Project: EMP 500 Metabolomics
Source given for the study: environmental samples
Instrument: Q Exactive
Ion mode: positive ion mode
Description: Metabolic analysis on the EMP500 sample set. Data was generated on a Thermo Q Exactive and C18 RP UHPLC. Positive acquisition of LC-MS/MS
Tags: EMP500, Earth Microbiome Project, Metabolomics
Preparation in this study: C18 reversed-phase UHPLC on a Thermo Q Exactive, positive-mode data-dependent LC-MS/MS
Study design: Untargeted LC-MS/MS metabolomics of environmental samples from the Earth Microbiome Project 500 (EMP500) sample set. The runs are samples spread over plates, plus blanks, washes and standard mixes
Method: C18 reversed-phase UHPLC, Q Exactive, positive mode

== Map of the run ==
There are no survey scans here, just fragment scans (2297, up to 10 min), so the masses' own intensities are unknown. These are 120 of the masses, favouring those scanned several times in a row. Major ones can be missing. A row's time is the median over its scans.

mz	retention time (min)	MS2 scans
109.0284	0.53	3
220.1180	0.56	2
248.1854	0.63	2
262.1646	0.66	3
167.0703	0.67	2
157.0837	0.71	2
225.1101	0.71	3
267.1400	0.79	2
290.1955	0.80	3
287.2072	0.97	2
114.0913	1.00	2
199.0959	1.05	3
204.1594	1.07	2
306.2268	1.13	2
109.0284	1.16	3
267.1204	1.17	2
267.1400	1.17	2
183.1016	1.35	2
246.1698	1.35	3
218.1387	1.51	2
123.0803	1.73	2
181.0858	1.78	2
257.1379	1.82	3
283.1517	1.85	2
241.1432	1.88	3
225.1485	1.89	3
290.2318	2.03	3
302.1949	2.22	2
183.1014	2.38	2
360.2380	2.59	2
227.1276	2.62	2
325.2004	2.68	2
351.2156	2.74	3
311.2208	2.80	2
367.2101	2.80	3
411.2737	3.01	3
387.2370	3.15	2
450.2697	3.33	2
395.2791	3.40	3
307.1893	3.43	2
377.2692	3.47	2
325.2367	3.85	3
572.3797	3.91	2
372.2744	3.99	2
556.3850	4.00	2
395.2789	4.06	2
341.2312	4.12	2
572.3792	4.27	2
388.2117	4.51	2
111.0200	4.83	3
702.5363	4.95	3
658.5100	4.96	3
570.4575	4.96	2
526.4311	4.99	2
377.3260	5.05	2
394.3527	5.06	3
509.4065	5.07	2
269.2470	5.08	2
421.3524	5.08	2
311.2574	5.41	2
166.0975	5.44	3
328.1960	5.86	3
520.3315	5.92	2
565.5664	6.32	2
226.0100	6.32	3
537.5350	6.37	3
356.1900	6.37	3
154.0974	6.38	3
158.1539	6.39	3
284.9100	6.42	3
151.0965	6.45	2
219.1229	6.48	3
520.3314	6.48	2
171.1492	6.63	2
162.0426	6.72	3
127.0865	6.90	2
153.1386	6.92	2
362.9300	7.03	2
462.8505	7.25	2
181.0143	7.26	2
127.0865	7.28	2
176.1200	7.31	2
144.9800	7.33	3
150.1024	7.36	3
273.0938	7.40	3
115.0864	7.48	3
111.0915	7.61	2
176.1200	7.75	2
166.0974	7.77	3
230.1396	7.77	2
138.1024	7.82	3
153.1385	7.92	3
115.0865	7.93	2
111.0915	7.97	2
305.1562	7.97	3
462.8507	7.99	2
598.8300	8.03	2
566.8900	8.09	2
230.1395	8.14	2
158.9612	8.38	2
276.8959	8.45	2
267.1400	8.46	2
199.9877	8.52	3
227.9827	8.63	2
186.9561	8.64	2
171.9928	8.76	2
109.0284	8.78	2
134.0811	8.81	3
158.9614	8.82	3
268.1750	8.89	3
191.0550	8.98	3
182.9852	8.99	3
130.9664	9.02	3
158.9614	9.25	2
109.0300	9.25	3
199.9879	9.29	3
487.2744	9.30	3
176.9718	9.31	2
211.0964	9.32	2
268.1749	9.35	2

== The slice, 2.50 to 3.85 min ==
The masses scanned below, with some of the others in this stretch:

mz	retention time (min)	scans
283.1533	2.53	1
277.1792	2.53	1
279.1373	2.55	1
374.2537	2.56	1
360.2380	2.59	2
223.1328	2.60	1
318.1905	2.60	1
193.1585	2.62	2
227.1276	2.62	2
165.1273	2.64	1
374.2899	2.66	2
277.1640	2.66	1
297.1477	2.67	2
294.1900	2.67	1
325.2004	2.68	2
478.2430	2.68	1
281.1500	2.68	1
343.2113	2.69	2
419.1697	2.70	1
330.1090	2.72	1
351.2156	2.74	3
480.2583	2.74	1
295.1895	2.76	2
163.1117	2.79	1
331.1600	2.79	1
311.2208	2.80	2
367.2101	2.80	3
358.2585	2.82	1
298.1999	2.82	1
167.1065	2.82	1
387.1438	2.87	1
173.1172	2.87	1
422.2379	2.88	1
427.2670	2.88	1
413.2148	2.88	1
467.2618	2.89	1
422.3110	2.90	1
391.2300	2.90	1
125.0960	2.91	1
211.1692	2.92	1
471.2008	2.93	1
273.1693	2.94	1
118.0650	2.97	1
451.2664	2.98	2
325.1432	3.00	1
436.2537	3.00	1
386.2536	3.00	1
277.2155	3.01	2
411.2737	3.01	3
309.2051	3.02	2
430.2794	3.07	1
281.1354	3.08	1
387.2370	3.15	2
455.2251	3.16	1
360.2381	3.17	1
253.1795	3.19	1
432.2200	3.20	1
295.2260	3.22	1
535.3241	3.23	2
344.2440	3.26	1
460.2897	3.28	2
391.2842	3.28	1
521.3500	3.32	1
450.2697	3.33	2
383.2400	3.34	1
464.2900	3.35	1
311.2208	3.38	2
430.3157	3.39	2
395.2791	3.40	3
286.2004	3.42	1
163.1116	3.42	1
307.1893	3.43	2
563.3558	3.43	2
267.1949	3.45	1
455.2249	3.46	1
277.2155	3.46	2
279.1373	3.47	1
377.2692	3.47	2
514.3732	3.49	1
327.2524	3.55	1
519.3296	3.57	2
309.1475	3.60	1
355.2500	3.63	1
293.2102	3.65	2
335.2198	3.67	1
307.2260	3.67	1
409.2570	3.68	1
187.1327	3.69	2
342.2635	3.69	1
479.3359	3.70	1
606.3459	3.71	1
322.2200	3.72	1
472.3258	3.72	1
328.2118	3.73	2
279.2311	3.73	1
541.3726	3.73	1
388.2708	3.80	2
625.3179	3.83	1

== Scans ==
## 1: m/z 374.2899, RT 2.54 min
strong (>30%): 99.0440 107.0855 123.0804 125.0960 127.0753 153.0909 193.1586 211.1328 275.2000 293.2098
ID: Best ion formula, uncertain: C20H40NO5+. This scan alone may not settle the call.
Peaks:
  275.2000: C18H27O2+
  193.1586: C13H21O+
  153.0909: C9H13O2+
  127.0753: C7H11O2+
  125.0960: C8H13O+
  123.0804: C8H11O+
  107.0855: C8H11+
  99.0440: C5H7O2+

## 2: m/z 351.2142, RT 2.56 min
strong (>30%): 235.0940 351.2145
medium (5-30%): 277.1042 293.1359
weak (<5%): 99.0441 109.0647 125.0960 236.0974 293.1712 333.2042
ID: Best ion formula, uncertain: C18H32NaO5+.
Peaks:
  351.2145: precursor
  333.2042: C18H30NaO4+
  293.1712: C15H26NaO4+
  293.1359: C14H22NaO5+
  235.0940: C11H16NaO4+
  125.0960: C8H13O+
  109.0647: C7H9O+
  99.0441: C5H7O2+

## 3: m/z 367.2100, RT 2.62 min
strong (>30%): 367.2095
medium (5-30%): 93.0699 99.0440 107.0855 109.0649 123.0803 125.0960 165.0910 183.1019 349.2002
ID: Mass differences fit H2O to 349.2002. By mass alone: 125.0960 C8H13O+, 123.0803 C8H11O+, 109.0649 C7H9O+, 107.0855 C8H11+, 99.0440 C5H7O2+, 93.0699 C7H9+.

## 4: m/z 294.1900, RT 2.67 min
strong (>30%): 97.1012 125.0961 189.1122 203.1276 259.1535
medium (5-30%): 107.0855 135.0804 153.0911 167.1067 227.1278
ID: Likely the lipid MG 10:1;O2 (C13H24O6, [M+NH4]+).
Peaks:
  259.1535: C13H23O5+
  227.1278: C12H19O4+
  203.1276: C10H19O4+
  189.1122: C9H17O4+
  167.1067: C10H15O2+
  153.0911: C9H13O2+
  135.0804: C9H11O+
  125.0961: C8H13O+
  107.0855: C8H11+
  97.1012: C7H13+

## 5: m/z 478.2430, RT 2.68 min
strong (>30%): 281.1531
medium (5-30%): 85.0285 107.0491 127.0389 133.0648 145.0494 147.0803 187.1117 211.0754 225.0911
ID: [M+NH4]+ of C25H32O8; a weak lead is Aceroside I, OCC1OC(Oc2ccc3cc2Oc2ccc(cc2)CCC(O)CCCC3)C(O)C(O)C1O or something close to it.
Peaks:
  281.1531: C19H21O2+
  225.0911: C15H13O2+
  211.0754: C14H11O2+
  187.1117: C13H15O+
  147.0803: C10H11O+
  145.0494: C6H9O4+
  133.0648: C9H9O+
  127.0389: C6H7O3+
  107.0491: C7H7O+
  85.0285: C4H5O2+
Candidates for C25H32O8 [M+NH4]+, with the chance of each:
  Aceroside I, OCC1OC(Oc2ccc3cc2Oc2ccc(cc2)CCC(O)CCCC3)C(O)C(O)C1O (0.20)
  Aceroside B1, OCC1OC(Oc2ccc3cc2Oc2ccc(cc2)CCCCC(O)CC3)C(O)C(O)C1O (0.10)
  OCC1OC(Oc2cc3ccc2Oc2ccc(cc2)CCC(O)CCCC3)C(O)C(O)C1O (0.03)
  none of these (0.67)

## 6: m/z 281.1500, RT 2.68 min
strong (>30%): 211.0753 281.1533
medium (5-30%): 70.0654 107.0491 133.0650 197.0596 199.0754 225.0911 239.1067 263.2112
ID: By mass alone: 107.0491 C7H7O+, 70.0654 C4H8N+.

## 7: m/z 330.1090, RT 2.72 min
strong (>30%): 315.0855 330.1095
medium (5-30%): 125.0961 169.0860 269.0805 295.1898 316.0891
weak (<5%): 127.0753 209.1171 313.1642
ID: Likely metal adduct ion.

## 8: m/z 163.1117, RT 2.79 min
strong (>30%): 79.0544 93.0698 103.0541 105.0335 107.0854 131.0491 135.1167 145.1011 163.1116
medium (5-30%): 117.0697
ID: The ion is C11H15O+.
Peaks:
  163.1116: precursor
  145.1011: C11H13+
  135.1167: C10H15+
  117.0697: C9H9+
  107.0854: C8H11+
  105.0335: C7H5O+
  103.0541: C8H7+
  93.0698: C7H9+
  79.0544: C6H7+
Candidates for C11H16O2 [M+H-H2O]+, with the chance of each:
  Dihydroactinidiolide, CC1(C)CCCC2(C)OC(=O)C=C12 (0.04)
  3-hydroxy-3,7-dimethyl-2,3a,4,7a-tetrahydro-1H-inden-5-one, CC1=CC(=O)CC2C1CCC2(C)O (0.04)
  CCC(O)C=CC=CC=CC(C)=O (in silico) (0.03)
  none of these (0.89)

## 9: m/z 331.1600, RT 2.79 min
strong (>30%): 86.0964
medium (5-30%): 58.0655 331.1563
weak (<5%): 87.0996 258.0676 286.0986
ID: By mass alone: 86.0964 C5H12N+, 58.0655 C3H8N+. Often a marker: 86.0964 (leucine or isoleucine immonium); isomers are possible. Tentative formulas, best first: C22H20FN2+ 0.38.

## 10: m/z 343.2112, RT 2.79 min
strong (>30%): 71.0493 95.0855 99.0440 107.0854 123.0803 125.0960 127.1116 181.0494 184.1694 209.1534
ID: C18H31O6+; most likely C18H30O6 as [M+H]+. No structure assigned. This scan alone may not settle the call.
Peaks:
  209.1534: C13H21O2+
  181.0494: C9H9O4+
  127.1116: C8H15O+
  125.0960: C8H13O+
  123.0803: C8H11O+
  107.0854: C8H11+
  99.0440: C5H7O2+
  95.0855: C7H11+
  71.0493: C4H7O+

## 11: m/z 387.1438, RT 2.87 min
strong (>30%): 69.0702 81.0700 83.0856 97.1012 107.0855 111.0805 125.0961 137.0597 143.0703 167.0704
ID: The ion is C21H23O7+. This scan alone may not settle the call.
Peaks:
  167.0704: C9H11O3+
  143.0703: C7H11O3+
  137.0597: C8H9O2+
  125.0961: C8H13O+
  111.0805: C7H11O+
  107.0855: C8H11+
  97.1012: C7H13+
  83.0856: C6H11+
  81.0700: C6H9+
  69.0702: C5H9+

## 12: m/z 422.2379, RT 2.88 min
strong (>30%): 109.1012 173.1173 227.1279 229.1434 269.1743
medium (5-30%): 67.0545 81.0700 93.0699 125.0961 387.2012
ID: Best ion formula, uncertain: C19H36NO9+.
Peaks:
  387.2012: C19H31O8+
  269.1743: C15H25O4+
  229.1434: C12H21O4+
  227.1279: C12H19O4+
  173.1173: C9H17O3+
  125.0961: C8H13O+
  109.1012: C8H13+
  93.0699: C7H9+
  81.0700: C6H9+
  67.0545: C5H7+

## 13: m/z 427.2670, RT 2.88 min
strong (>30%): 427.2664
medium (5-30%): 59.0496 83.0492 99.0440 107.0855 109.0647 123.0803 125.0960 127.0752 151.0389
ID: By mass alone: 127.0752 C7H11O2+, 125.0960 C8H13O+, 123.0803 C8H11O+, 109.0647 C7H9O+, 107.0855 C8H11+, 99.0440 C5H7O2+, 83.0492 C5H7O+, 59.0496 C3H7O+.

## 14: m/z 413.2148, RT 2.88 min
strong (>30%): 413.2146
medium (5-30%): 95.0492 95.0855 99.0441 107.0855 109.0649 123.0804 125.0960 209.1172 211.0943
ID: C19H34NaO8+; most likely C19H34O8 as [M+Na]+. No structure assigned. This scan alone may not settle the call.
Peaks:
  413.2146: precursor
  211.0943: C9H16NaO4+
  209.1172: C12H17O3+
  125.0960: C8H13O+
  123.0804: C8H11O+
  109.0649: C7H9O+
  107.0855: C8H11+
  99.0441: C5H7O2+
  95.0855: C7H11+
  95.0492: C6H7O+

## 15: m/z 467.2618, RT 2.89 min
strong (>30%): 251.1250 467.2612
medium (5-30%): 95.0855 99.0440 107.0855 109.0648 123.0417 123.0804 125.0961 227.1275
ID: By mass alone: 125.0961 C8H13O+, 123.0804 C8H11O+, 109.0648 C7H9O+, 107.0855 C8H11+, 99.0440 C5H7O2+, 95.0855 C7H11+.

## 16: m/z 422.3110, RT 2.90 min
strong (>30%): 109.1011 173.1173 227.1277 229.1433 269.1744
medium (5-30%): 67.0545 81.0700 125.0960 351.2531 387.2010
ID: Tentatively the lipid MG 18:1;O3 (C21H40O7, [M+NH4]+).
Peaks:
  351.2531: C21H35O4+
  229.1433: C12H21O4+
  227.1277: C12H19O4+
  173.1173: C9H17O3+
  125.0960: C8H13O+
  109.1011: C8H13+
  81.0700: C6H9+
  67.0545: C5H7+

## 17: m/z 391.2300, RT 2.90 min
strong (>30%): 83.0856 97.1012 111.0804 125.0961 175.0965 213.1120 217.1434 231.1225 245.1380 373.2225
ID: [M+H]+ of C15H30N6O6, probably Hexa(methoxymethyl)melamine, COCN(COC)c1nc(N(COC)COC)nc(N(COC)COC)n1. Class: Organonitrogen compounds. This scan alone may not settle the call.
Peaks:
  231.1225: C11H19O5+
  217.1434: C11H21O4+
  213.1120: C11H17O4+
  175.0965: C8H15O4+
  125.0961: C8H13O+
  111.0804: C7H11O+
  97.1012: C7H13+
  83.0856: C6H11+
Candidates for C15H30N6O6 [M+H]+, with the chance of each:
  Hexa(methoxymethyl)melamine, COCN(COC)c1nc(N(COC)COC)nc(N(COC)COC)n1 (0.80)
  none of these (0.20)

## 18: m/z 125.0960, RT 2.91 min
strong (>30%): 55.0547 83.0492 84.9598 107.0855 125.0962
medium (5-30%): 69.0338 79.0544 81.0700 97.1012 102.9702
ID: Best ion formula, uncertain: C8H13O+. May be an in-source fragment.
Peaks:
  125.0962: precursor
  107.0855: C8H11+
  97.1012: C7H13+
  83.0492: C5H7O+
  81.0700: C6H9+
  79.0544: C6H7+
  69.0338: C4H5O+
  55.0547: C4H7+

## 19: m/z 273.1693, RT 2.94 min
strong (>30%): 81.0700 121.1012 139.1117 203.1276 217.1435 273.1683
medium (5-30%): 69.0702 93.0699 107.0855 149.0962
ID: C14H25O5+; most likely C14H24O5 as [M+H]+. No structure assigned.
Peaks:
  273.1683: precursor
  217.1435: C11H21O4+
  203.1276: C10H19O4+
  149.0962: C10H13O+
  139.1117: C9H15O+
  121.1012: C9H13+
  107.0855: C8H11+
  93.0699: C7H9+
  81.0700: C6H9+
  69.0702: C5H9+

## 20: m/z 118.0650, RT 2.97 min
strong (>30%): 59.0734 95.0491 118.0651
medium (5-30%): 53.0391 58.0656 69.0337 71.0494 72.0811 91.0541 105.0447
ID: The ion is C8H8N+.

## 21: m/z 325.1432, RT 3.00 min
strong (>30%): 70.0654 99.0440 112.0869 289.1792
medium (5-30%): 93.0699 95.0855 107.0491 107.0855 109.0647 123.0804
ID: By mass alone: 123.0804 C8H11O+, 112.0869 C5H10N3+, 109.0647 C7H9O+, 107.0855 C8H11+, 107.0491 C7H7O+, 99.0440 C5H7O2+, 95.0855 C7H11+, 93.0699 C7H9+, 70.0654 C4H8N+. Often a marker: 70.0654 (proline immonium); isomers are possible.

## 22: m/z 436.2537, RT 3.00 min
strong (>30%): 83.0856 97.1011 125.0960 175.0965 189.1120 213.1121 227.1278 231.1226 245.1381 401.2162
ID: Best ion formula, uncertain: C20H38NO9+.
Peaks:
  401.2162: C20H33O8+
  245.1381: C12H21O5+
  231.1226: C11H19O5+
  227.1278: C12H19O4+
  213.1121: C11H17O4+
  189.1120: C9H17O4+
  175.0965: C8H15O4+
  125.0960: C8H13O+
  97.1011: C7H13+
  83.0856: C6H11+

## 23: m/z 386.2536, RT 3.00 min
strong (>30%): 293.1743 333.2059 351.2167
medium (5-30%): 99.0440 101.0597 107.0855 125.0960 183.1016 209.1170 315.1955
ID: Best ion formula, uncertain: C20H36NO6+.
Peaks:
  351.2167: C20H31O5+
  333.2059: C20H29O4+
  315.1955: C20H27O3+
  293.1743: C17H25O4+
  209.1170: C12H17O3+
  183.1016: C10H15O3+
  125.0960: C8H13O+
  107.0855: C8H11+
  101.0597: C5H9O2+
  99.0440: C5H7O2+

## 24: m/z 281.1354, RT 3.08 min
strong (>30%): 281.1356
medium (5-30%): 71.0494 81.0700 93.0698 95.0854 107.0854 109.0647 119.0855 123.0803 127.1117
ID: Best ion formula, uncertain: C13H22NaO5+. Another ion of the same compound would help confirm this.
Peaks:
  281.1356: precursor
  127.1117: C8H15O+
  123.0803: C8H11O+
  119.0855: C9H11+
  109.0647: C7H9O+
  107.0854: C8H11+
  95.0854: C7H11+
  93.0698: C7H9+
  81.0700: C6H9+
  71.0494: C4H7O+

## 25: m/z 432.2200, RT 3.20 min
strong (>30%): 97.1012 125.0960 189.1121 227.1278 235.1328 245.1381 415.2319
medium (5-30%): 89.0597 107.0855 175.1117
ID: By mass alone: 125.0960 C8H13O+, 107.0855 C8H11+, 97.1012 C7H13+, 89.0597 C4H9O2+. Often a marker: 89.0597 (polyethylene glycol unit); isomers are possible.

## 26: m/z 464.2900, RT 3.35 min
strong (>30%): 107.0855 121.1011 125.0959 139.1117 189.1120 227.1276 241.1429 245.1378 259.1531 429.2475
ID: By mass alone: 139.1117 C9H15O+, 125.0959 C8H13O+, 121.1011 C9H13+, 107.0855 C8H11+.

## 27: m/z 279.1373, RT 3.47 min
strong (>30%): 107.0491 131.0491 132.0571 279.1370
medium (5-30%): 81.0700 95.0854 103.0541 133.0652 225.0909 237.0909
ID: Best ion formula, uncertain: C19H19O2+.
Peaks:
  279.1370: precursor
  237.0909: C16H13O2+
  225.0909: C15H13O2+
  133.0652: C9H9O+
  132.0571: C9H8O+•
  131.0491: C9H7O+
  107.0491: C7H7O+
  103.0541: C8H7+
  95.0854: C7H11+
  81.0700: C6H9+

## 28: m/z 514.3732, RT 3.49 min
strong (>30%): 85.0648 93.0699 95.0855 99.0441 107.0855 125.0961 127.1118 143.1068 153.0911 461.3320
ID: Best ion formula, uncertain: C28H52NO7+. This scan alone may not settle the call.
Peaks:
  153.0911: C9H13O2+
  143.1068: C8H15O2+
  127.1118: C8H15O+
  125.0961: C8H13O+
  107.0855: C8H11+
  99.0441: C5H7O2+
  95.0855: C7H11+
  93.0699: C7H9+
  85.0648: C5H9O+

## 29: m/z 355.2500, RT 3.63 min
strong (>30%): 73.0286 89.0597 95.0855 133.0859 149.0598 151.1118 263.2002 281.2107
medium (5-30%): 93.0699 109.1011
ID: By mass alone: 151.1118 C10H15O+, 133.0859 C6H13O3+, 109.1011 C8H13+, 95.0855 C7H11+, 93.0699 C7H9+, 89.0597 C4H9O2+, 73.0286 C3H5O2+. Often a marker: 133.0859 (polyethylene glycol unit), 89.0597 (polyethylene glycol unit); isomers are possible.

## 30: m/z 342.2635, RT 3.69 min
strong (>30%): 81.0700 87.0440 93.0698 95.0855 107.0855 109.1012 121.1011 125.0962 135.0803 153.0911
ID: C19H36NO4+; most likely C19H32O4 as [M+NH4]+. No structure assigned.
Peaks:
  153.0911: C9H13O2+
  135.0803: C9H11O+
  125.0962: C8H13O+
  121.1011: C9H13+
  109.1012: C8H13+
  107.0855: C8H11+
  95.0855: C7H11+
  93.0698: C7H9+
  87.0440: C4H7O2+
  81.0700: C6H9+

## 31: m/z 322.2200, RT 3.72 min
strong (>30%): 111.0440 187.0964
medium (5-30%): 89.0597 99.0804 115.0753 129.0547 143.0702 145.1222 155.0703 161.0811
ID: By mass alone: 115.0753 C6H11O2+, 111.0440 C6H7O2+, 99.0804 C6H11O+, 89.0597 C4H9O2+. Often a marker: 89.0597 (polyethylene glycol unit); isomers are possible.

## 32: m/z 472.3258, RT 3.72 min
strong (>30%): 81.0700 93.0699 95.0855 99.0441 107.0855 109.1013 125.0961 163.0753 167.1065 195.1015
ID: C25H46NO7+; most likely C25H42O7 as [M+NH4]+. No structure assigned. This scan alone may not settle the call.
Peaks:
  195.1015: C11H15O3+
  167.1065: C10H15O2+
  163.0753: C10H11O2+
  125.0961: C8H13O+
  109.1013: C8H13+
  107.0855: C8H11+
  99.0441: C5H7O2+
  95.0855: C7H11+
  93.0699: C7H9+
  81.0700: C6H9+

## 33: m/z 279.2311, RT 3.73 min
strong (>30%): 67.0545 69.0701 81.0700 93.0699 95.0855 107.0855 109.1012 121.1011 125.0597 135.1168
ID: The ion is C18H31O2+. Class: Fatty Acyls.
Peaks:
  135.1168: C10H15+
  125.0597: C7H9O2+
  121.1011: C9H13+
  109.1012: C8H13+
  107.0855: C8H11+
  95.0855: C7H11+
  93.0699: C7H9+
  81.0700: C6H9+
  69.0701: C5H9+
  67.0545: C5H7+

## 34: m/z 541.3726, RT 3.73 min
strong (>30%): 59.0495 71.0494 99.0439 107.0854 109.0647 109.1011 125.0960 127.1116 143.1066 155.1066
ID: Best ion formula, uncertain: C30H53O8+.
Peaks:
  155.1066: C9H15O2+
  143.1066: C8H15O2+
  127.1116: C8H15O+
  125.0960: C8H13O+
  109.1011: C8H13+
  109.0647: C7H9O+
  107.0854: C8H11+
  99.0439: C5H7O2+
  71.0494: C4H7O+
  59.0495: C3H7O+

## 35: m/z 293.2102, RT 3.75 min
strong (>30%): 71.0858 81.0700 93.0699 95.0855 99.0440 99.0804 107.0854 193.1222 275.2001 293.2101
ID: The ion is C18H29O3+.
Peaks:
  293.2101: precursor
  275.2001: C18H27O2+
  193.1222: C12H17O2+
  107.0854: C8H11+
  99.0804: C6H11O+
  99.0440: C5H7O2+
  95.0855: C7H11+
  93.0699: C7H9+
  81.0700: C6H9+
  71.0858: C5H11+

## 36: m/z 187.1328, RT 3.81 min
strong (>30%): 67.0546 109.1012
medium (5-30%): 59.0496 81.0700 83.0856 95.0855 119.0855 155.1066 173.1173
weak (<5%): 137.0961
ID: C10H19O3+; most likely C10H18O3 as [M+H]+. No structure assigned.
Peaks:
  173.1173: C9H17O3+
  155.1066: C9H15O2+
  137.0961: C9H13O+
  119.0855: C9H11+
  109.1012: C8H13+
  95.0855: C7H11+
  83.0856: C6H11+
  81.0700: C6H9+
  67.0546: C5H7+
  59.0496: C3H7O+
Candidates for C10H18O3 [M+H]+, with the chance of each:
  Methyl 9-oxononanoate, COC(=O)CCCCCCCC=O (0.33)
  none of these (0.67)

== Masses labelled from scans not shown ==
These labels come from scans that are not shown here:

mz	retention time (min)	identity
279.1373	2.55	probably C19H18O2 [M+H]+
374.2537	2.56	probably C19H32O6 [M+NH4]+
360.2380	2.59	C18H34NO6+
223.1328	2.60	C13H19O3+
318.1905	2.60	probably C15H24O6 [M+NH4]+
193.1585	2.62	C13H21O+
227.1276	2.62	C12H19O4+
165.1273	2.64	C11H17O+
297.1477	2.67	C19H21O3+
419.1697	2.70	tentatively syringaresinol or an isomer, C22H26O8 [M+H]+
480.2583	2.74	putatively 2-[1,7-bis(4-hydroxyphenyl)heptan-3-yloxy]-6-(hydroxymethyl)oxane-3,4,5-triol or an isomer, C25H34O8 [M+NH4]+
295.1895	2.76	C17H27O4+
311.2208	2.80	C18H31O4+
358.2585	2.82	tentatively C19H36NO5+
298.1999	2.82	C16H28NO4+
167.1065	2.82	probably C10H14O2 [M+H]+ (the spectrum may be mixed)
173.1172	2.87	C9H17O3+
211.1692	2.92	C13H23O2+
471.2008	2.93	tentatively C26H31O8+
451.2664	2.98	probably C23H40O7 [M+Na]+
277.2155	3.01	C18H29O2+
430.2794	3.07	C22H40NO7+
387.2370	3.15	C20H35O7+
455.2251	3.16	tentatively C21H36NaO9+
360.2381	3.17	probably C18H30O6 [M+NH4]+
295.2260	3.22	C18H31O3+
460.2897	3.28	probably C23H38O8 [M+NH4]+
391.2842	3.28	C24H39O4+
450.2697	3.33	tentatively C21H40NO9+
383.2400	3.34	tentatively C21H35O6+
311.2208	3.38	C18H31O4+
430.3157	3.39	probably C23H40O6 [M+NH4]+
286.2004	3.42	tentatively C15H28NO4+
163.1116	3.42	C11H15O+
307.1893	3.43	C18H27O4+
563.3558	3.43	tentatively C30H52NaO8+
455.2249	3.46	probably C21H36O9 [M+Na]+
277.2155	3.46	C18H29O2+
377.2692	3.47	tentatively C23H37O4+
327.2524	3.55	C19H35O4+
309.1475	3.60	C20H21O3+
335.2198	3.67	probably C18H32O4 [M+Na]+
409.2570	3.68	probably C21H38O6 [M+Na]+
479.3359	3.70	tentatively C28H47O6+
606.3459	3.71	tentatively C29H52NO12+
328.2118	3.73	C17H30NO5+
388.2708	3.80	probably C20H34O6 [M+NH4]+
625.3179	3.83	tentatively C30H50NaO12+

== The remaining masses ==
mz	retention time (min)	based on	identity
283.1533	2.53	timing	probably [M+H-H2O]+ of the molecule that gives 318.1905 (C15H24O6)
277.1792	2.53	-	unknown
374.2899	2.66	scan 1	tentatively C20H40NO5+
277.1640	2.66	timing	probably [M+H]+ of the molecule that gives 294.1900 (likely MG 10:1;O2)
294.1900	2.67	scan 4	likely MG 10:1;O2, C13H24O6 [M+NH4]+
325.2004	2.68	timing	probably [M+H-H2O]+ of the molecule that gives 343.2113 (C18H30O6)
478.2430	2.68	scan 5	tentatively Aceroside I or an isomer, C25H32O8 [M+NH4]+
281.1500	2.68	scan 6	unknown
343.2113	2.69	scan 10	probably C18H30O6 [M+H]+
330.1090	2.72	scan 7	probably a metal adduct ion
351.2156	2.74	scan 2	tentatively C18H32NaO5+
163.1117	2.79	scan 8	C11H15O+
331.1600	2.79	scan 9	unknown
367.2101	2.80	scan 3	unknown
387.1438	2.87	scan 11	probably C21H23O7+
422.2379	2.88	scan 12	tentatively C19H36NO9+
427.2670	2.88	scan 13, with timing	probably [M+Na]+ of the molecule that gives 422.3110 (tentatively MG 18:1;O3)
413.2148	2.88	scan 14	probably C19H34O8 [M+Na]+
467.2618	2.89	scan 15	unknown
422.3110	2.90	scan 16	tentatively MG 18:1;O3, C21H40O7 [M+NH4]+
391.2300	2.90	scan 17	likely Hexa(methoxymethyl)melamine, C15H30N6O6 [M+H]+, usually a lab contaminant
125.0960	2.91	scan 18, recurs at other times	tentatively C8H13O+ (perhaps background, or a peak's tail)
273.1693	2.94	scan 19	probably C14H24O5 [M+H]+
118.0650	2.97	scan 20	probably C8H8N+
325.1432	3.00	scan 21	unknown
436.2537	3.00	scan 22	tentatively C20H38NO9+
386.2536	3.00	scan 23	tentatively C20H36NO6+
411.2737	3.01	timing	probably [M+H-H2O]+ of the molecule that gives 451.2664 (C23H40O7)
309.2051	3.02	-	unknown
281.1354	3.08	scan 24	tentatively C13H22NaO5+
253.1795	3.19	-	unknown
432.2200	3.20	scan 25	unknown
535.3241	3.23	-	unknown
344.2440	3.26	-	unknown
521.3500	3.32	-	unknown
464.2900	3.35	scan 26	unknown
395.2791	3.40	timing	probably [M+H-H2O]+ of the molecule that gives 430.3157 (C23H40O6)
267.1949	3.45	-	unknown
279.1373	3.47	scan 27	tentatively C19H19O2+
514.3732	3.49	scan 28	tentatively C28H52NO7+
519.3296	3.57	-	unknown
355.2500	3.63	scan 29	unknown
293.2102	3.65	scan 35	C18H29O3+
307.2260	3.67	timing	probably [M+H-H2O]+ of the molecule that gives 342.2635 (C19H32O4)
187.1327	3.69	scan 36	probably C10H18O3 [M+H]+
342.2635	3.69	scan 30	probably C19H32O4 [M+NH4]+
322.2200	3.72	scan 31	unknown
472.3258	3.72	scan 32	probably C25H42O7 [M+NH4]+
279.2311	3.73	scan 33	C18H31O2+
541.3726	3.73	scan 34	tentatively C30H53O8+

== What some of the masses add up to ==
- At 2.60 min, 2 masses probably come from one molecule, C15H24O6: 318.1905 [M+NH4]+ and 283.1533 [M+H-H2O]+.
- At 2.67 min, 2 masses probably come from one molecule, likely MG 10:1;O2 (C13H24O6): 294.1900 [M+NH4]+ and 277.1640 [M+H]+.
- At 2.69 min, 2 masses probably come from one molecule, C18H30O6: 343.2113 [M+H]+ and 325.2004 [M+H-H2O]+.
- At 2.90 min, 2 masses probably come from one molecule, tentatively MG 18:1;O3 (C21H40O7): 422.3110 [M+NH4]+ and 427.2670 [M+Na]+.
- At 2.98 min, 2 masses probably come from one molecule, C23H40O7: 451.2664 [M+Na]+ and 411.2737 [M+H-H2O]+.
- At 3.39 min, 2 masses probably come from one molecule, C23H40O6: 430.3157 [M+NH4]+ and 395.2791 [M+H-H2O]+.
- At 3.69 min, 2 masses probably come from one molecule, C19H32O4: 342.2635 [M+NH4]+ and 307.2260 [M+H-H2O]+.